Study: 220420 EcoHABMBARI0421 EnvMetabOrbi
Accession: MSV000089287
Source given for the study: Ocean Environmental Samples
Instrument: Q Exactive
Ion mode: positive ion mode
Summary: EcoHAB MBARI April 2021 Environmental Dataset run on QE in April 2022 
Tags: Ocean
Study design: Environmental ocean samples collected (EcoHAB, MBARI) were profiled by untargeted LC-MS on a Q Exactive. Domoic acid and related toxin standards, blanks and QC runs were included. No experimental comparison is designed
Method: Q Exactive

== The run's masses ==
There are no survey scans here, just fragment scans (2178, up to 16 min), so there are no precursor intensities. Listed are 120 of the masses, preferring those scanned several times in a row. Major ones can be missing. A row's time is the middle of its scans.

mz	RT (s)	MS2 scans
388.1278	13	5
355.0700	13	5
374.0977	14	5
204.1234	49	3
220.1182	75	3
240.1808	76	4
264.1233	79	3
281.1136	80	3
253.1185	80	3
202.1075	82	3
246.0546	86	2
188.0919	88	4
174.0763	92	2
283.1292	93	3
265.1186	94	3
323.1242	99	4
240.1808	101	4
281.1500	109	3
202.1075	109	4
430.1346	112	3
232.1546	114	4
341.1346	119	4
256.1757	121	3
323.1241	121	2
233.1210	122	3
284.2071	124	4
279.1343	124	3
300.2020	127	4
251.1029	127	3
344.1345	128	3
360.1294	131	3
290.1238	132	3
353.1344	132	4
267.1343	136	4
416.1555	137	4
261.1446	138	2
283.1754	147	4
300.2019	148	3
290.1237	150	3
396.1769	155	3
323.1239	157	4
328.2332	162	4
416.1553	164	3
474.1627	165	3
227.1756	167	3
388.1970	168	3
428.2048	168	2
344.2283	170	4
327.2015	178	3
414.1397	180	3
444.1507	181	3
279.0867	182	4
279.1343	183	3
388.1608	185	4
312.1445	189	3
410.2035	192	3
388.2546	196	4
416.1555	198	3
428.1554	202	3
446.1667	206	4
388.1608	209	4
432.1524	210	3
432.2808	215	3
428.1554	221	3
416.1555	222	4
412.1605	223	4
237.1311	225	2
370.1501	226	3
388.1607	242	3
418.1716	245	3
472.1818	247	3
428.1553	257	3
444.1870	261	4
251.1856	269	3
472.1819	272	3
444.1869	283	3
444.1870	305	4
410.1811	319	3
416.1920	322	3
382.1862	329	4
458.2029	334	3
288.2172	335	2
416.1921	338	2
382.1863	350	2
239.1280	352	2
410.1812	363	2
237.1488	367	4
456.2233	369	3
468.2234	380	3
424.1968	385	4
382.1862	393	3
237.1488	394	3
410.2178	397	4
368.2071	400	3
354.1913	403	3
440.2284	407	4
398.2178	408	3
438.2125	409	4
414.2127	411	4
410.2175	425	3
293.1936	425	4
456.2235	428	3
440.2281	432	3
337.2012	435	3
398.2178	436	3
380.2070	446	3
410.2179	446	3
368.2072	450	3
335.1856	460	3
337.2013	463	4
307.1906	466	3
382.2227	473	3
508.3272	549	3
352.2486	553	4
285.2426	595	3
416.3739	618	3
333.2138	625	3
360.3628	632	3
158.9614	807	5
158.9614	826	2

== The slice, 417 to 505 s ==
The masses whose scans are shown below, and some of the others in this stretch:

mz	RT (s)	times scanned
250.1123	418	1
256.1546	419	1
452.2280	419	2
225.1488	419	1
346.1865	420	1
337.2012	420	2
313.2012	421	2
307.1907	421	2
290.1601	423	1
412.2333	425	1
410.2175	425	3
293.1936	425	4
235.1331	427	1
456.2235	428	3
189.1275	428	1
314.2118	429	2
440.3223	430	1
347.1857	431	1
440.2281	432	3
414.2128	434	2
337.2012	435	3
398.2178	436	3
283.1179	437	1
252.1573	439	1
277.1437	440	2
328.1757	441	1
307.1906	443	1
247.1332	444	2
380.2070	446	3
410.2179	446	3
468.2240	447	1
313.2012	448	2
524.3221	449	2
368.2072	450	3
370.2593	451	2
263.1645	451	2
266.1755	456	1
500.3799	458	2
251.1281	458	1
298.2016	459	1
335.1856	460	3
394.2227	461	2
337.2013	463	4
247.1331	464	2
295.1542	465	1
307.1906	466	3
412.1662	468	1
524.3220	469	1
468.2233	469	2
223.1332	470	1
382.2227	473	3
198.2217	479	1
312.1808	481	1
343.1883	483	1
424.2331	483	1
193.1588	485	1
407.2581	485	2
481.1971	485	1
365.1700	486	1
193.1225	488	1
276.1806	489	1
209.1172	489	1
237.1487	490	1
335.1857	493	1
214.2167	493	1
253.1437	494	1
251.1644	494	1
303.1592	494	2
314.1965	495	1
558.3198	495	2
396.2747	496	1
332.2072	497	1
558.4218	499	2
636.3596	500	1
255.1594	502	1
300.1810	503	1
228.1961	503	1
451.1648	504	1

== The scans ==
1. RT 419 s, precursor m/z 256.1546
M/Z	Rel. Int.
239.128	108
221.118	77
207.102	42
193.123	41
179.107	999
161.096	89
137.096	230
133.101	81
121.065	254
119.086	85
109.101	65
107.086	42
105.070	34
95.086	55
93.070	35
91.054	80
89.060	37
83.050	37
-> Likely formula C13H18O4 ([M+NH4]+, ion C13H22NO4+). (p = 0.98).
Fragment ions:
- 91.054 = C7H7+
- 95.086 = C7H11+
- 107.086 = C8H11+
- 109.101 = C8H13+
- 119.086 = C9H11+
- 121.065 = C8H9O+
- 133.101 = C10H13+
- 137.096 = C9H13O+
- 161.096 = C11H13O+
- 179.107 = C11H15O2+
- 193.123 = C12H17O2+
- 207.102 = C12H15O3+
- 221.118 = C13H17O3+
- 239.128 = C13H19O4+

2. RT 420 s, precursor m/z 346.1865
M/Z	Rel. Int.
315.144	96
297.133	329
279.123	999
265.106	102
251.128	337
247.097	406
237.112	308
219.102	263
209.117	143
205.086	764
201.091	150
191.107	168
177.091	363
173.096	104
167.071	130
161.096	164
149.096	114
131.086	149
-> Likely formula C16H24O7 ([M+NH4]+, ion C16H28NO7+). (p = 0.99).
Fragment ions:
- 131.086 = C10H11+
- 149.096 = C10H13O+
- 161.096 = C11H13O+
- 167.071 = C9H11O3+
- 173.096 = C12H13O+
- 177.091 = C11H13O2+
- 201.091 = C13H13O2+
- 209.117 = C12H17O3+
- 219.102 = C13H15O3+
- 237.112 = C13H17O4+
- 247.097 = C14H15O4+
- 251.128 = C14H19O4+
- 279.123 = C15H19O5+
- 297.133 = C15H21O6+
- 315.144 = C15H23O7+

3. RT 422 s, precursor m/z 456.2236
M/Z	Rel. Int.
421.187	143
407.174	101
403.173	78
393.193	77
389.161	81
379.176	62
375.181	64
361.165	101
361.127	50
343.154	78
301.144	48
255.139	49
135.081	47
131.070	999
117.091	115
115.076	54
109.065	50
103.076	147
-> Likely formula C22H30O9 ([M+NH4]+, ion C22H34NO9+). (p = 0.97).
Fragment ions:
- 103.076 = C5H11O2+
- 109.065 = C7H9O+
- 115.076 = C6H11O2+
- 117.091 = C6H13O2+
- 131.070 = C6H11O3+
- 135.081 = C9H11O+
- 343.154 = C20H23O5+
- 361.165 = C20H25O6+
- 375.181 = C21H27O6+
- 379.176 = C20H27O7+
- 389.161 = C21H25O7+
- 421.187 = C22H29O8+

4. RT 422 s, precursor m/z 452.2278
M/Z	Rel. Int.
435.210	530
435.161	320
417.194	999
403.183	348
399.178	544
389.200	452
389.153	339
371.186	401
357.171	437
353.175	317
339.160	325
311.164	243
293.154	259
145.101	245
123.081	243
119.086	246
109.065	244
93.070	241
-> Likely formula C23H30O8 ([M+NH4]+, ion C23H34NO8+). (p = 0.94).
Fragment ions:
- 93.070 = C7H9+
- 109.065 = C7H9O+
- 119.086 = C9H11+
- 123.081 = C8H11O+
- 145.101 = C11H13+
- 293.154 = C20H21O2+
- 311.164 = C20H23O3+
- 339.160 = C21H23O4+
- 353.175 = C22H25O4+
- 357.171 = C21H25O5+
- 371.186 = C22H27O5+

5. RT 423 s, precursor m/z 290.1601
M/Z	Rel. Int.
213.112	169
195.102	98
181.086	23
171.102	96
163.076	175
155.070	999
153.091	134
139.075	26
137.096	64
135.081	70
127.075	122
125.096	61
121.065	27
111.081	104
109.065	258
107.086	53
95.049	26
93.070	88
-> The ion is C13H24NO6+. (p = 1.00).
Fragment ions:
- 93.070 = C7H9+
- 107.086 = C8H11+
- 109.065 = C7H9O+
- 111.081 = C7H11O+
- 125.096 = C8H13O+
- 127.075 = C7H11O2+
- 135.081 = C9H11O+
- 137.096 = C9H13O+
- 153.091 = C9H13O2+
- 155.070 = C8H11O3+
- 163.076 = C10H11O2+
- 171.102 = C9H15O3+
- 195.102 = C11H15O3+
- 213.112 = C11H17O4+

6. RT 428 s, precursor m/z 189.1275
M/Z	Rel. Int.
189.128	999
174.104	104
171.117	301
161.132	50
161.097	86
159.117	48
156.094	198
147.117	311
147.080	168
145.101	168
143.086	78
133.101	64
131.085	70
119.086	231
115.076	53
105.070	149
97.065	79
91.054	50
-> The ion is C13H17O+. (p = 1.00).
Fragment ions:
- 91.054 = C7H7+
- 97.065 = C6H9O+
- 105.070 = C8H9+
- 119.086 = C9H11+
- 131.085 = C10H11+
- 133.101 = C10H13+
- 143.086 = C11H11+
- 145.101 = C11H13+
- 147.080 = C10H11O+
- 147.117 = C11H15+
- 156.094 = C12H12+•
- 159.117 = C12H15+
- 161.097 = C11H13O+
- 161.132 = C12H17+
- 171.117 = C13H15+
- 174.104 = C12H14O+•
- 189.128 = C13H17O+ (precursor)

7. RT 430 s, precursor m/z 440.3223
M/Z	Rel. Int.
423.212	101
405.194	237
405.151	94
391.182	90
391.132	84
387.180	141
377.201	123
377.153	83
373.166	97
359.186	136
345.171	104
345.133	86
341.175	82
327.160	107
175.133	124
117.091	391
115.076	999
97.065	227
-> Likely formula C21H42O8 ([M+NH4]+, ion C21H46NO8+). (p = 0.96). Likely class: Organooxygen compounds.
Fragment ions:
- 97.065 = C6H9O+
- 115.076 = C6H11O2+
- 117.091 = C6H13O2+
- 175.133 = C9H19O3+

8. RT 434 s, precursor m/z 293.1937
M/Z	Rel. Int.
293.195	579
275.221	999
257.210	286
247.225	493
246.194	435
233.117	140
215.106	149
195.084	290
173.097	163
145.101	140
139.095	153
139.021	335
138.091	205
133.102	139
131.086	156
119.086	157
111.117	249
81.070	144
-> The ion is C18H29OS+. This scan alone may not settle the call.

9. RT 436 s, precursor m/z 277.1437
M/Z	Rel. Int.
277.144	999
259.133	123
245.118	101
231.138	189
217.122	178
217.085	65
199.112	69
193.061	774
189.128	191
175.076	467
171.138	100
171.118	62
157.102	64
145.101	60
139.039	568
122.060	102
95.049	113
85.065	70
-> The ion is C16H21O4+. (p = 1.00).
Fragment ions:
- 85.065 = C5H9O+
- 95.049 = C6H7O+
- 139.039 = C7H7O3+
- 145.101 = C11H13+
- 157.102 = C12H13+
- 171.118 = C13H15+
- 175.076 = C11H11O2+
- 189.128 = C13H17O+
- 199.112 = C14H15O+
- 217.122 = C14H17O2+
- 231.138 = C15H19O2+
- 245.118 = C15H17O3+
- 259.133 = C16H19O3+
- 277.144 = C16H21O4+ (precursor)

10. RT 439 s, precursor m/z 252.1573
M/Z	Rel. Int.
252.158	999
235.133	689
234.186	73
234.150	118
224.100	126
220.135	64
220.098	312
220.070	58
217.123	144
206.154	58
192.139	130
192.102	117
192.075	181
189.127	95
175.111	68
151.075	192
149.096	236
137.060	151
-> The ion is C12H23NNaO3+. Another ion of the same compound would help confirm this.

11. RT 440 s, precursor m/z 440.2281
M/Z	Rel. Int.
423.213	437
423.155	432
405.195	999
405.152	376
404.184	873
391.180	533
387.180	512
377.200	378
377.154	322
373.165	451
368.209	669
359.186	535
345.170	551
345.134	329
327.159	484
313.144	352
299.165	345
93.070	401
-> The ion is C22H34NO8+. (p = 1.00).
Fragment ions:
- 93.070 = C7H9+
- 299.165 = C19H23O3+
- 313.144 = C19H21O4+
- 327.159 = C20H23O4+
- 345.134 = C19H21O6+
- 345.170 = C20H25O5+
- 359.186 = C21H27O5+
- 373.165 = C21H25O6+
- 387.180 = C22H27O6+
- 404.184 = C22H28O7+•

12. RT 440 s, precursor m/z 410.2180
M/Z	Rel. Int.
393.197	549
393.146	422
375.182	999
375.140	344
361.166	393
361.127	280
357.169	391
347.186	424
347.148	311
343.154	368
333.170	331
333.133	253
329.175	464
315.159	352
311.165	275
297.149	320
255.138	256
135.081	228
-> Likely formula C21H28O7 ([M+NH4]+, ion C21H32NO7+). (p = 0.96).
Fragment ions:
- 135.081 = C9H11O+
- 297.149 = C19H21O3+
- 311.165 = C20H23O3+
- 315.159 = C19H23O4+
- 329.175 = C20H25O4+
- 333.170 = C19H25O5+
- 343.154 = C20H23O5+
- 347.148 = C19H23O6+
- 347.186 = C20H27O5+
- 361.166 = C20H25O6+

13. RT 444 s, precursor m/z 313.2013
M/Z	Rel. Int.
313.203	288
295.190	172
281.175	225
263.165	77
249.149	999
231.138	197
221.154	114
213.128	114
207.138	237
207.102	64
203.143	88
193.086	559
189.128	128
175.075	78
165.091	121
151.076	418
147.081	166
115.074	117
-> Likely formula C17H28O5 ([M+H]+, ion C17H29O5+). (p = 0.83).
Chance of each structure for C17H28O5 [M+H]+:
- Arteether, CCOC1OC2OC3(C)CCC4C(C)CCC(C1C)C24OO3, p=0.11
- methyl 9-(2-methoxy-3,4-dimethyl-5-oxofuran-2-yl)nonanoate, COC(=O)CCCCCCCCC1(OC)OC(=O)C(C)=C1C, p=0.10
- none of these, p=0.79
Fragment ions:
- 147.081 = C10H11O+
- 151.076 = C9H11O2+
- 165.091 = C10H13O2+
- 203.143 = C14H19O+
- 207.138 = C13H19O2+
- 213.128 = C15H17O+
- 221.154 = C14H21O2+
- 231.138 = C15H19O2+
- 249.149 = C15H21O3+
- 263.165 = C16H23O3+
- 281.175 = C16H25O4+
- 295.190 = C17H27O4+
- 313.203 = C17H29O5+ (precursor)

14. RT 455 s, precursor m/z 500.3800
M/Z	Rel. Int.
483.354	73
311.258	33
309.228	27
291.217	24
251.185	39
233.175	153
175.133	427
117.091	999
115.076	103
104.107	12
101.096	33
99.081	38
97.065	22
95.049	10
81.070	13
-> Likely PPG (8), CC(O)COC(C)COC(C)COC(C)COC(C)COC(C)COC(C)COC(C)CO (C24H50O9, [M+NH4]+). (p = 0.77). Likely class: Organooxygen compounds.
Chance of each structure for C24H50O9 [M+NH4]+:
- PPG (8), CC(O)COC(C)COC(C)COC(C)COC(C)COC(C)COC(C)COC(C)CO, p=0.77
- OCCCOCCCOCCCOCCCOCCCOCCCOCCCOCCCO, p=0.05
- CC(O)COC(C)COC(C)COC(C)COCC(C)OCC(C)OCC(C)OCC(C)O, p=0.04
- none of these, p=0.14
Fragment ions:
- 115.076 = C6H11O2+
- 117.091 = C6H13O2+
- 175.133 = C9H19O3+
- 233.175 = C12H25O4+
- 483.354 = C24H51O9+

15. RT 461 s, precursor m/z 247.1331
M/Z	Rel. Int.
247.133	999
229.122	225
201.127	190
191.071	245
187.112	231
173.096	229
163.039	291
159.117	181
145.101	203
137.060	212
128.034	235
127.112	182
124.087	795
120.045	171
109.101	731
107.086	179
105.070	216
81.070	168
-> The ion is C15H19O3+. (p = 1.00).
Chance of each structure:
- artemisinin, CC1CCC2C(C)C(=O)OC3OC4(C)CCC1C32OO4 as [M+H-2H2O]+, p=0.12
- Velatumolide, (rel)-, CC1=C(C2OC(=O)C3CCCC(C)C32C)C(=O)OC1 as [M+H-H2O]+, p=0.03
- none of these, p=0.85
Fragment ions:
- 81.070 = C6H9+
- 105.070 = C8H9+
- 107.086 = C8H11+
- 109.101 = C8H13+
- 127.112 = C8H15O+
- 137.060 = C8H9O2+
- 145.101 = C11H13+
- 159.117 = C12H15+
- 163.039 = C9H7O3+
- 173.096 = C12H13O+
- 187.112 = C13H15O+
- 191.071 = C11H11O3+
- 201.127 = C14H17O+
- 229.122 = C15H17O2+
- 247.133 = C15H19O3+ (precursor)

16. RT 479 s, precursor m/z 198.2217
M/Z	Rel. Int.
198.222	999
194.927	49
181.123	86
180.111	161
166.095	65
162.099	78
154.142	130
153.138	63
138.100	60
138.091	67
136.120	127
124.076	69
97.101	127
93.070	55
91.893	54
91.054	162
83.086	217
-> Ion formula probably C13H28N+.

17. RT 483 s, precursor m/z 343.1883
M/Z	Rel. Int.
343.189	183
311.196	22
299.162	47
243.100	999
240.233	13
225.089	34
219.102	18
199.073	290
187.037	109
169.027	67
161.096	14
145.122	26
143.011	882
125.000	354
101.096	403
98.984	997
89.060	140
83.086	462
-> Tentatively bis(2-butoxyethyl) 2-hydroxyethyl phosphate, CCCCOCCOP(=O)(OCCO)OCCOCCCC (C14H31O7P, [M+H]+). (p = 0.63). Likely class: Organic phosphoric acids and derivatives.
Chance of each structure for C14H31O7P [M+H]+:
- bis(2-butoxyethyl) 2-hydroxyethyl phosphate, CCCCOCCOP(=O)(OCCO)OCCOCCCC, p=0.63
- CCCCOCCOCCOP(=O)(O)OCCOCCCC (in silico), p=0.05
- none of these, p=0.32
Fragment ions:
- 83.086 = C6H11+
- 89.060 = C4H9O2+
- 98.984 = H4O4P+
- 101.096 = C6H13O+
- 125.000 = C2H6O4P+
- 143.011 = C2H8O5P+
- 169.027 = C4H10O5P+
- 187.037 = C4H12O6P+
- 199.073 = C6H16O5P+
- 243.100 = C8H20O6P+
- 299.162 = C12H28O6P+
- 343.189 = C14H32O7P+ (precursor)

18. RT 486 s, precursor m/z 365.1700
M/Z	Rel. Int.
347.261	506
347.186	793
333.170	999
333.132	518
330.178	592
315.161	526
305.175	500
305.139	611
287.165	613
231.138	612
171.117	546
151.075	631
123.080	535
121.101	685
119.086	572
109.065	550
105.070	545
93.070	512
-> Appears at about the same time as scan 17, and the two masses fit one molecule, C14H31O7P, as [M+H]+ there and [M+Na]+ here. That would make the ion C14H31NaO7P+.
Fragment ions:
- 93.070 = C7H9+
- 105.070 = C8H9+
- 109.065 = C7H9O+
- 119.086 = C9H11+
- 121.101 = C9H13+
- 123.080 = C8H11O+
- 151.075 = C9H11O2+
- 171.117 = C13H15+

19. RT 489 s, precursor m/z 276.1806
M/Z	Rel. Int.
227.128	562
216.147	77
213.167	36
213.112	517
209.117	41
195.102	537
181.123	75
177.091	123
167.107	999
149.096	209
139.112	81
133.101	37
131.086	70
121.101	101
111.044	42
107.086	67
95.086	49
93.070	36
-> Likely formula C13H22O5 ([M+NH4]+, ion C13H26NO5+). (p = 1.00).
Chance of each structure for C13H22O5 [M+NH4]+:
- dimethyl 4-oxoundecanedioate, COC(=O)CCCCCCC(=O)CCC(=O)OC, p=0.43
- dimethyl 6-oxoundecanedioate, COC(=O)CCCCC(=O)CCCCC(=O)OC, p=0.09
- dimethyl 5-oxoundecanedioate, COC(=O)CCCCCC(=O)CCCC(=O)OC, p=0.06
- dimethyl 2-(4-oxobutyl)heptanedioate, COC(=O)CCCCC(CCCC=O)C(=O)OC, p=0.06
- none of these, p=0.36
Fragment ions:
- 95.086 = C7H11+
- 107.086 = C8H11+
- 111.044 = C6H7O2+
- 121.101 = C9H13+
- 131.086 = C10H11+
- 139.112 = C9H15O+
- 149.096 = C10H13O+
- 167.107 = C10H15O2+
- 177.091 = C11H13O2+
- 181.123 = C11H17O2+
- 195.102 = C11H15O3+
- 209.117 = C12H17O3+
- 213.112 = C11H17O4+
- 227.128 = C12H19O4+

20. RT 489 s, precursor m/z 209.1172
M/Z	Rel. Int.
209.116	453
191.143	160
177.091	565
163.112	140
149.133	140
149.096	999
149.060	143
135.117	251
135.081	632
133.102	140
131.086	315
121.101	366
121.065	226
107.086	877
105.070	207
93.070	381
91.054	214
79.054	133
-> The ion is C12H17O3+. (p = 1.00).
Fragment ions:
- 79.054 = C6H7+
- 91.054 = C7H7+
- 93.070 = C7H9+
- 105.070 = C8H9+
- 107.086 = C8H11+
- 121.065 = C8H9O+
- 121.101 = C9H13+
- 131.086 = C10H11+
- 133.102 = C10H13+
- 135.081 = C9H11O+
- 135.117 = C10H15+
- 149.060 = C9H9O2+
- 149.096 = C10H13O+
- 163.112 = C11H15O+
- 177.091 = C11H13O2+
- 209.116 = C12H17O3+ (precursor)

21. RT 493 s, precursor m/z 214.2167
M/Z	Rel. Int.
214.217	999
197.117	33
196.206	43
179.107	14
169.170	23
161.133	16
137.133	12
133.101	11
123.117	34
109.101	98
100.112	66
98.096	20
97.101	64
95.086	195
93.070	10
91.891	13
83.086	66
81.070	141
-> The ion is C13H28NO+. (p = 1.00).
Fragment ions:
- 81.070 = C6H9+
- 83.086 = C6H11+
- 93.070 = C7H9+
- 95.086 = C7H11+
- 97.101 = C7H13+
- 98.096 = C6H12N+
- 100.112 = C6H14N+
- 109.101 = C8H13+
- 137.133 = C10H17+
- 196.206 = C13H26N+
- 214.217 = C13H28NO+ (precursor)

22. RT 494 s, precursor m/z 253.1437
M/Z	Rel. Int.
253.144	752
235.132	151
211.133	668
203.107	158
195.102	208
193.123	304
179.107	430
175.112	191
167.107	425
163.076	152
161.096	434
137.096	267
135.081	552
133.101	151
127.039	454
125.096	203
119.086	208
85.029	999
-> Ion C14H21O4+; neutral C14H20O4, RDBE 5; structure open.
Fragment ions:
- 85.029 = C4H5O2+
- 119.086 = C9H11+
- 125.096 = C8H13O+
- 127.039 = C6H7O3+
- 133.101 = C10H13+
- 135.081 = C9H11O+
- 137.096 = C9H13O+
- 161.096 = C11H13O+
- 163.076 = C10H11O2+
- 167.107 = C10H15O2+
- 175.112 = C12H15O+
- 179.107 = C11H15O2+
- 193.123 = C12H17O2+
- 195.102 = C11H15O3+
- 203.107 = C13H15O2+
- 211.133 = C12H19O3+
- 235.132 = C14H19O3+
- 253.144 = C14H21O4+ (precursor)

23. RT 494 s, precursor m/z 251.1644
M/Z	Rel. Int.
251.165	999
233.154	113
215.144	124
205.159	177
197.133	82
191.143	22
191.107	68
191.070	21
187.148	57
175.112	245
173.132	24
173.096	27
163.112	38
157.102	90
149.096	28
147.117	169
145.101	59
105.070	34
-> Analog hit: parthenolide | C=C1C(=O)OC2C1CCC(C)=CCCC1(C)OC21 | [M+H]+ | delta +2.0157 | +H2. (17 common, 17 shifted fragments) That gives C15H22O3 ([M+H]+). Likely change: two more hydrogens (a reduced form). The formula is firmer than the structure.
Fragment ions:
- 105.070 = C8H9+
- 145.101 = C11H13+
- 147.117 = C11H15+
- 149.096 = C10H13O+
- 157.102 = C12H13+
- 163.112 = C11H15O+
- 173.096 = C12H13O+
- 173.132 = C13H17+
- 175.112 = C12H15O+
- 187.148 = C14H19+
- 191.107 = C12H15O2+
- 191.143 = C13H19O+
- 197.133 = C15H17+
- 205.159 = C14H21O+
- 215.144 = C15H19O+
- 233.154 = C15H21O2+
- 251.165 = C15H23O3+ (precursor)

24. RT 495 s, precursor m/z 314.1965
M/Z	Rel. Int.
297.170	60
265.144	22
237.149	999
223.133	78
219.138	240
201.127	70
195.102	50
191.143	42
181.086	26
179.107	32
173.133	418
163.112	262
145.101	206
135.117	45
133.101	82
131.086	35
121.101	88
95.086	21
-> The ion is C16H28NO5+. (p = 1.00).
Fragment ions:
- 121.101 = C9H13+
- 133.101 = C10H13+
- 135.117 = C10H15+
- 145.101 = C11H13+
- 163.112 = C11H15O+
- 173.133 = C13H17+
- 191.143 = C13H19O+
- 195.102 = C11H15O3+
- 201.127 = C14H17O+
- 219.138 = C14H19O2+
- 223.133 = C13H19O3+
- 237.149 = C14H21O3+
- 297.170 = C16H25O5+

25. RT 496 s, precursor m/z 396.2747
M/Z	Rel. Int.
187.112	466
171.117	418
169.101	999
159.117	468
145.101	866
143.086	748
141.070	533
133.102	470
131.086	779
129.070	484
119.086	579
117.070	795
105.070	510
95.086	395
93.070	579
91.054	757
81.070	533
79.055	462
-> The ion is C22H38NO5+. (p = 1.00).
Fragment ions:
- 79.055 = C6H7+
- 81.070 = C6H9+
- 91.054 = C7H7+
- 93.070 = C7H9+
- 95.086 = C7H11+
- 105.070 = C8H9+
- 117.070 = C9H9+
- 119.086 = C9H11+
- 129.070 = C10H9+
- 131.086 = C10H11+
- 133.102 = C10H13+
- 141.070 = C11H9+
- 143.086 = C11H11+
- 145.101 = C11H13+
- 159.117 = C12H15+
- 169.101 = C13H13+
- 171.117 = C13H15+
- 187.112 = C13H15O+

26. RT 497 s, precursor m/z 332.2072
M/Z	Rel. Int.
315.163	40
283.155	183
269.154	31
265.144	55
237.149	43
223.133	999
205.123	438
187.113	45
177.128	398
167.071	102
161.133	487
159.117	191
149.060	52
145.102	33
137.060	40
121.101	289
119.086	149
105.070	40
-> Likely formula C16H26O6 ([M+NH4]+, ion C16H30NO6+). (p = 0.99).
Fragment ions:
- 105.070 = C8H9+
- 119.086 = C9H11+
- 121.101 = C9H13+
- 137.060 = C8H9O2+
- 149.060 = C9H9O2+
- 159.117 = C12H15+
- 161.133 = C12H17+
- 167.071 = C9H11O3+
- 177.128 = C12H17O+
- 187.113 = C13H15O+
- 205.123 = C13H17O2+
- 223.133 = C13H19O3+
- 237.149 = C14H21O3+
- 265.144 = C15H21O4+
- 283.155 = C15H23O5+

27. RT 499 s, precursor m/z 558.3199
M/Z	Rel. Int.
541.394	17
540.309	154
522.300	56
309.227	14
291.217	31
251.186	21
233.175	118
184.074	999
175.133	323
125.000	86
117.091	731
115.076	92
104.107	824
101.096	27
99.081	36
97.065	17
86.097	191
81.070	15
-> Tentatively the lipid LPC 20:5;O (C28H48NO8P, [M+H]+). (p = 0.61).
Fragment ions:
- 86.097 = C5H12N+
- 104.107 = C5H14NO+
- 115.076 = C6H11O2+
- 117.091 = C6H13O2+
- 125.000 = C2H6O4P+
- 175.133 = C9H19O3+
- 184.074 = C5H15NO4P+
- 233.175 = C12H25O4+
- 522.300 = C28H45NO6P+
- 540.309 = C28H47NO7P+

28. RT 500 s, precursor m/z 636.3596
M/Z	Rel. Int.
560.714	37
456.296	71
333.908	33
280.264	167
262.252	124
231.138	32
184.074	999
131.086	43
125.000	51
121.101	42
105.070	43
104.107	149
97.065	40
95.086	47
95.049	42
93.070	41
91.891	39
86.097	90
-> Low-mass fragments fit 104.107 C5H14NO+, 86.097 C5H12N+.

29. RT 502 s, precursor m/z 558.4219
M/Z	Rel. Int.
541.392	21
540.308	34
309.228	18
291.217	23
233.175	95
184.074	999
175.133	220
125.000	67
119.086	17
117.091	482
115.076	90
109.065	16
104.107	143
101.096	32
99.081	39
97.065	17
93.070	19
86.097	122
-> Low-mass fragments fit 117.091 C6H13O2+, 115.076 C6H11O2+, 104.107 C5H14NO+, 86.097 C5H12N+.

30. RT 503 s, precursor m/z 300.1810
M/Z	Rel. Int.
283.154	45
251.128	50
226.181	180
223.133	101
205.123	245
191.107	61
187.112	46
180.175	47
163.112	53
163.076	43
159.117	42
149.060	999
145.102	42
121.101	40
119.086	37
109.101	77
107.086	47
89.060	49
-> The ion is C15H26NO5+. (p = 1.00).
Fragment ions:
- 89.060 = C4H9O2+
- 107.086 = C8H11+
- 109.101 = C8H13+
- 121.101 = C9H13+
- 145.102 = C11H13+
- 149.060 = C9H9O2+
- 159.117 = C12H15+
- 163.076 = C10H11O2+
- 163.112 = C11H15O+
- 180.175 = C12H22N+
- 187.112 = C13H15O+
- 191.107 = C12H15O2+
- 205.123 = C13H17O2+
- 223.133 = C13H19O3+
- 226.181 = C13H24NO2+
- 251.128 = C14H19O4+
- 283.154 = C15H23O5+

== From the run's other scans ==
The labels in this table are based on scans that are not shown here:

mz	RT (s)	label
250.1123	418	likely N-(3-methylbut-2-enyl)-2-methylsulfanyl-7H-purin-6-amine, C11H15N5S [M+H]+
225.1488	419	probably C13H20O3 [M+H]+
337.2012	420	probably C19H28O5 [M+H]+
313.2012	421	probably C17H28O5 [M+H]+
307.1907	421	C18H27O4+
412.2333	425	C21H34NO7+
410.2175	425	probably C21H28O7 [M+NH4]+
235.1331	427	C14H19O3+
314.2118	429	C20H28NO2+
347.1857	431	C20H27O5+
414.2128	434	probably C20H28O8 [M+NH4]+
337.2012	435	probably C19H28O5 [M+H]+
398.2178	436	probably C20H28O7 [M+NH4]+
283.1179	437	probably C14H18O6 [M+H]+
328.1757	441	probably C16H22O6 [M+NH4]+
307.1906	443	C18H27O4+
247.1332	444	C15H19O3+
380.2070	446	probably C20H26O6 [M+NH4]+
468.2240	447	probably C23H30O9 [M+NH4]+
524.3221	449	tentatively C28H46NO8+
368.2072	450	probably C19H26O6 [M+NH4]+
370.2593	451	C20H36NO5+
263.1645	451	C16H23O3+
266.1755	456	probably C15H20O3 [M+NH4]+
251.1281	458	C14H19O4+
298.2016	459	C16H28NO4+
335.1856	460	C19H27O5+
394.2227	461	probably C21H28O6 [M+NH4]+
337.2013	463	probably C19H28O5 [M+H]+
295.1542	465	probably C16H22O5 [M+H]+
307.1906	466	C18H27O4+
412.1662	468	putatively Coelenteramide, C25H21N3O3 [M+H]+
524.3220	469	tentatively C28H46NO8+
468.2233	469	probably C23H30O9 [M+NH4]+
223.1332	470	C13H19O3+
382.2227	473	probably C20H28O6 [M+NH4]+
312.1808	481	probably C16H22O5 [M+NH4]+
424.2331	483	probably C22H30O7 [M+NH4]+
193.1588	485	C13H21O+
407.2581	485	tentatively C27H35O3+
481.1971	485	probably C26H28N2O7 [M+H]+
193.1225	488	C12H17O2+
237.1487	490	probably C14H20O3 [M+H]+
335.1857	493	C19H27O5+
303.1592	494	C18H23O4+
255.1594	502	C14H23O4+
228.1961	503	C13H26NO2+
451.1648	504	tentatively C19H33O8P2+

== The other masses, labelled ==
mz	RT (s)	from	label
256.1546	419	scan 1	probably C13H18O4 [M+NH4]+
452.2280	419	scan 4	probably C23H30O8 [M+NH4]+
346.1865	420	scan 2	probably C16H24O7 [M+NH4]+
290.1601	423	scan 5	C13H24NO6+
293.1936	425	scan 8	probably C18H29OS+
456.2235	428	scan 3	probably C22H30O9 [M+NH4]+
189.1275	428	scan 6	C13H17O+
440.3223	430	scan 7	probably C21H42O8 [M+NH4]+
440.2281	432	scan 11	C22H34NO8+
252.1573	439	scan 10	probably C12H23NNaO3+
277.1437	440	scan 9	C16H21O4+
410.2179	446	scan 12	probably C21H28O7 [M+NH4]+
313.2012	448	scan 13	probably C17H28O5 [M+H]+
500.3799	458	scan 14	likely PPG (8), C24H50O9 [M+NH4]+, usually a lab contaminant
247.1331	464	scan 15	C15H19O3+
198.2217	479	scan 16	tentatively C13H28N+
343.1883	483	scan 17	tentatively bis(2-butoxyethyl) 2-hydroxyethyl phosphate, C14H31O7P [M+H]+, usually a lab contaminant
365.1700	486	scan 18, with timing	probably [M+Na]+ of the molecule that gives 343.1883 (tentatively bis(2-butoxyethyl) 2-hydroxyethyl phosphate), usually a lab contaminant
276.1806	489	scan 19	probably C13H22O5 [M+NH4]+
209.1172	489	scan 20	C12H17O3+
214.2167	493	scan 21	C13H28NO+
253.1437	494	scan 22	C14H21O4+
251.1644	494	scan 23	probably C15H22O3 [M+H]+
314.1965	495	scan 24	C16H28NO5+
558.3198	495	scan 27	tentatively LPC 20:5;O, C28H48NO8P [M+H]+
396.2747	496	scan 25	C22H38NO5+
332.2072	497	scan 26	probably C16H26O6 [M+NH4]+
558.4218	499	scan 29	unknown
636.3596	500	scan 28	unknown
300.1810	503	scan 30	C15H26NO5+

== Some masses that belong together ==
- At 483 s, 2 masses probably come from one molecule, tentatively bis(2-butoxyethyl) 2-hydroxyethyl phosphate (C14H31O7P), usually a lab contaminant: 343.1883 [M+H]+ and 365.1700 [M+Na]+.